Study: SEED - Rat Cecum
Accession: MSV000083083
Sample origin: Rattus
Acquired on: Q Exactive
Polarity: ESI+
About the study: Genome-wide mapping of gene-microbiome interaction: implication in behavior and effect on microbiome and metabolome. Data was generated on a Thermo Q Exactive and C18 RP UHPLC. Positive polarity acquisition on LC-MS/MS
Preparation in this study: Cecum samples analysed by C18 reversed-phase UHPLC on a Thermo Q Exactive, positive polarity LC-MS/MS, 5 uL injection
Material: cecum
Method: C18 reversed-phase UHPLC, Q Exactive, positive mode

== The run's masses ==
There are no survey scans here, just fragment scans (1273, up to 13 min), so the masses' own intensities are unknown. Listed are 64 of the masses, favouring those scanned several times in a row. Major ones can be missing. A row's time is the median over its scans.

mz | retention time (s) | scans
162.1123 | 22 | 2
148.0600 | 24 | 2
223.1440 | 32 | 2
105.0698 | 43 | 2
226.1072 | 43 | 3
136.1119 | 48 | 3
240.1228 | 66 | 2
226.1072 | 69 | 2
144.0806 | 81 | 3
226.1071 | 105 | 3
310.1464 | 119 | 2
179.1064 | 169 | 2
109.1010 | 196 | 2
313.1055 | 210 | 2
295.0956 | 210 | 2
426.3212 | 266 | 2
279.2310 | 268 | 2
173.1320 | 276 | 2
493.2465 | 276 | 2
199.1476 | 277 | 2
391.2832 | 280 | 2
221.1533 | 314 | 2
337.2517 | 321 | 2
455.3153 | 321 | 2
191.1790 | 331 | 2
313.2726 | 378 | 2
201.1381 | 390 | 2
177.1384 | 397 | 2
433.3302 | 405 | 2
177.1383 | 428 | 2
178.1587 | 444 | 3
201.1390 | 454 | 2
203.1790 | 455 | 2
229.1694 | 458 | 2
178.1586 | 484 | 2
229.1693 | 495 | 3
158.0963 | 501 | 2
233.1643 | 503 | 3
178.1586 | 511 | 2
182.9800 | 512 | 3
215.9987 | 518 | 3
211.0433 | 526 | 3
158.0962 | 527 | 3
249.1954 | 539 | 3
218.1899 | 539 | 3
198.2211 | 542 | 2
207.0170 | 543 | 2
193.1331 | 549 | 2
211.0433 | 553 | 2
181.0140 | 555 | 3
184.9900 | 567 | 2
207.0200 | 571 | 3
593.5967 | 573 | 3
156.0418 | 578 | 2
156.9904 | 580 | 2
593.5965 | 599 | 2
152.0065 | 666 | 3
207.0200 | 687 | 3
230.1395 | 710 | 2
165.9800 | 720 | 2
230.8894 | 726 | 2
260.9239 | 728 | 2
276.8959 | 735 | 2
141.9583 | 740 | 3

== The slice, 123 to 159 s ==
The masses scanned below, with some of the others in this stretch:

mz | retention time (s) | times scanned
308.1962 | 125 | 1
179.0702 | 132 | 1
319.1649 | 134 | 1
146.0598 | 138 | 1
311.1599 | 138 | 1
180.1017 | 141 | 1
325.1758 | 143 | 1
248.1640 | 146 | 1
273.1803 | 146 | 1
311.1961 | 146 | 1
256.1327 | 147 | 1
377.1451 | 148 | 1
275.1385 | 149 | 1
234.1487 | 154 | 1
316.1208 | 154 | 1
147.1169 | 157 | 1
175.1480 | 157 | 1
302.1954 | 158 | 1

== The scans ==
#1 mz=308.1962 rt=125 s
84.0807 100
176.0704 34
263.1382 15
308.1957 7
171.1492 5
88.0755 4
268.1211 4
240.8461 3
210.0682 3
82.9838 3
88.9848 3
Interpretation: The ion is C16H26N3O3+. (p = 0.98).
Annotated peaks: m/z 84.0807 C5H10N+; m/z 171.1492 C9H19N2O+ (loss of C7H7NO2); m/z 176.0704 C10H10NO2+ (loss of C6H16N2O); m/z 263.1382 C14H19N2O3+ (loss of C2H7N); m/z 308.1957 precursor

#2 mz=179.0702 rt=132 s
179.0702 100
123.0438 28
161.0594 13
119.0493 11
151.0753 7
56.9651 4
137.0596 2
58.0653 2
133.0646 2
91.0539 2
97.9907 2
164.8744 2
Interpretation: C10H11O3+; most likely C10H10O3 as [M+H]+. No structure assigned. (p = 0.94).
Possible structures for C10H10O3 [M+H]+ (probability): 5,6-dihydroxy-2-methyl-2,3-dihydroinden-1-one, CC1Cc2cc(O)c(O)cc2C1=O: 18%; 3-(3,4-dihydroxyphenyl)-2-methylprop-2-enal, CC(C=O)=Cc1ccc(O)c(O)c1: 4%; 6,7-dihydroxy-3,4-dihydro-2H-naphthalen-1-one, O=C1CCCc2cc(O)c(O)cc21: 3%; none of these: 75%
Annotated peaks: m/z 91.0539 C7H7+ (loss of C3H4O3); m/z 119.0493 C8H7O+ (loss of C2H4O2); m/z 123.0438 C7H7O2+ (loss of C3H4O); m/z 133.0646 C9H9O+ (loss of CH2O2); m/z 137.0596 C8H9O2+ (loss of C2H2O); m/z 151.0753 C9H11O2+ (loss of CO); m/z 161.0594 C10H9O2+ (loss of H2O); m/z 179.0702 precursor

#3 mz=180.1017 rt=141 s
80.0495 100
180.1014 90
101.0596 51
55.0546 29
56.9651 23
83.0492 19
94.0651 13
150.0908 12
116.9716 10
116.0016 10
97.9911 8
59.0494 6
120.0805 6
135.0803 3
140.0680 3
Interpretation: The ion is C10H14NO2+. (p = 1.00).
Possible structures for C10H14NO2 [M]+ (probability): carboxybutylpyridinium, O=C(O)CCCC[n+]1ccccc1: 29%; none of these: 71%
Annotated peaks: m/z 55.0546 C4H7+ (loss of C6H7NO2); m/z 59.0494 C3H7O+ (loss of C7H7NO); m/z 80.0495 C5H6N+ (loss of C5H8O2); m/z 83.0492 C5H7O+ (loss of C5H7NO); m/z 94.0651 C6H8N+ (loss of C4H6O2); m/z 101.0596 C5H9O2+ (loss of C5H5N); m/z 120.0805 C8H10N+ (loss of C2H4O2); m/z 150.0908 C9H12NO+ (loss of CH2O); m/z 180.1014 precursor

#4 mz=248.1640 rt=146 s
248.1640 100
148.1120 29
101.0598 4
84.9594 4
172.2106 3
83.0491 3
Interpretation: The ion is C15H22NO2+. (p = 0.99).
Annotated peaks: m/z 83.0491 C5H7O+ (loss of C10H15NO); m/z 101.0598 C5H9O2+ (loss of C10H13N); m/z 148.1120 C10H14N+ (loss of C5H8O2); m/z 248.1640 precursor

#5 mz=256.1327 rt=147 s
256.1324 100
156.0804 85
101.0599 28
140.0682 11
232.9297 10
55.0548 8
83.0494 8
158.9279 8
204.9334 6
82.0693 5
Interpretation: C16H18NO2+; most likely C16H18NO2 as [M]+. No structure assigned. (p = 0.95).
Possible structures for C16H18NO2 [M]+ (probability): O=C(O)CCCC[n+]1ccc(-c2ccccc2)cc1 (in silico): 18%; O=C(O)CCCC[n+]1cccc(-c2ccccc2)c1 (in silico): 3%; none of these: 79%
Annotated peaks: m/z 55.0548 C4H7+; m/z 83.0494 C5H7O+ (loss of C11H11NO); m/z 101.0599 C5H9O2+ (loss of C11H9N); m/z 156.0804 C11H10N+ (loss of C5H8O2); m/z 256.1324 precursor

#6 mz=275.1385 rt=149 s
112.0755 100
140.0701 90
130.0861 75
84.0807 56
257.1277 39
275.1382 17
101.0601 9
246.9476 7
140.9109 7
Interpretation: C15H19N2O3+; most likely C15H18N2O3 as [M+H]+. No structure assigned. (p = 0.96).
Possible structures for C15H18N2O3 [M+H]+ (probability): O=C(O)CCCCNCC(=O)c1c[nH]c2ccccc12 (in silico): 10%; none of these: 90%
Annotated peaks: m/z 84.0807 C5H10N+ (loss of C10H9NO3); m/z 101.0601 C5H9O2+ (loss of C10H10N2O); m/z 112.0755 C6H10NO+ (loss of C9H9NO2); m/z 130.0861 C6H12NO2+ (loss of C9H7NO); m/z 140.0701 C7H10NO2+ (loss of C8H9NO); m/z 257.1277 C15H17N2O2+ (loss of H2O); m/z 275.1382 precursor

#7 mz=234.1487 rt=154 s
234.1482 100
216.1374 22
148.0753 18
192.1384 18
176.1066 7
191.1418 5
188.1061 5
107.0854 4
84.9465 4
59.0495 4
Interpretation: The ion is C14H20NO2+. (p = 0.99).
Annotated peaks: m/z 59.0495 C3H7O+ (loss of C11H13NO); m/z 107.0854 C8H11+ (loss of C6H9NO2); m/z 148.0753 C9H10NO+ (loss of C5H10O); m/z 176.1066 C11H14NO+ (loss of C3H6O); m/z 188.1061 C12H14NO+ (loss of C2H6O); m/z 191.1418 C13H19O+ (loss of HNCO); m/z 192.1384 C12H18NO+ (loss of C2H2O); m/z 216.1374 C14H18NO+ (loss of H2O); m/z 234.1482 precursor

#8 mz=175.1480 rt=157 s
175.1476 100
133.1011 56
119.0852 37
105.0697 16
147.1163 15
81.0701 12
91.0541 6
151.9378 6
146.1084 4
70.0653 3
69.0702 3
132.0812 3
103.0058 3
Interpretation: The ion is C13H19+. (p = 1.00).
Annotated peaks: m/z 69.0702 C5H9+ (loss of C8H10); m/z 81.0701 C6H9+ (loss of C7H10); m/z 91.0541 C7H7+ (loss of C6H12); m/z 105.0697 C8H9+ (loss of C5H10); m/z 119.0852 C9H11+ (loss of C4H8); m/z 133.1011 C10H13+ (loss of C3H6); m/z 147.1163 C11H15+ (loss of C2H4); m/z 175.1476 precursor

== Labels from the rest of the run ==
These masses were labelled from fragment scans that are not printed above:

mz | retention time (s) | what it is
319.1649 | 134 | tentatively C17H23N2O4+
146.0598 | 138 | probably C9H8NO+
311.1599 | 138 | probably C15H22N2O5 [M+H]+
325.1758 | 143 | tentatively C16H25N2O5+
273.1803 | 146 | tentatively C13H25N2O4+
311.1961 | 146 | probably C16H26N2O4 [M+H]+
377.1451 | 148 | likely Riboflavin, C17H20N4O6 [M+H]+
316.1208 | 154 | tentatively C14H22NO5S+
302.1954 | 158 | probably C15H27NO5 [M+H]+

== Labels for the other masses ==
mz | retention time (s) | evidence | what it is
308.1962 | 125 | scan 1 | C16H26N3O3+
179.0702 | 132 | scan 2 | probably C10H10O3 [M+H]+
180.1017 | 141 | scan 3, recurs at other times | C10H14NO2+ (perhaps background, or a peak's tail)
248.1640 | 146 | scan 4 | C15H22NO2+
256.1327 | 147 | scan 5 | probably C16H18NO2 [M]+
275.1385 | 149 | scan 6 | probably C15H18N2O3 [M+H]+
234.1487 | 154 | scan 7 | C14H20NO2+
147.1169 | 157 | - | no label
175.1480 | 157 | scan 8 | C13H19+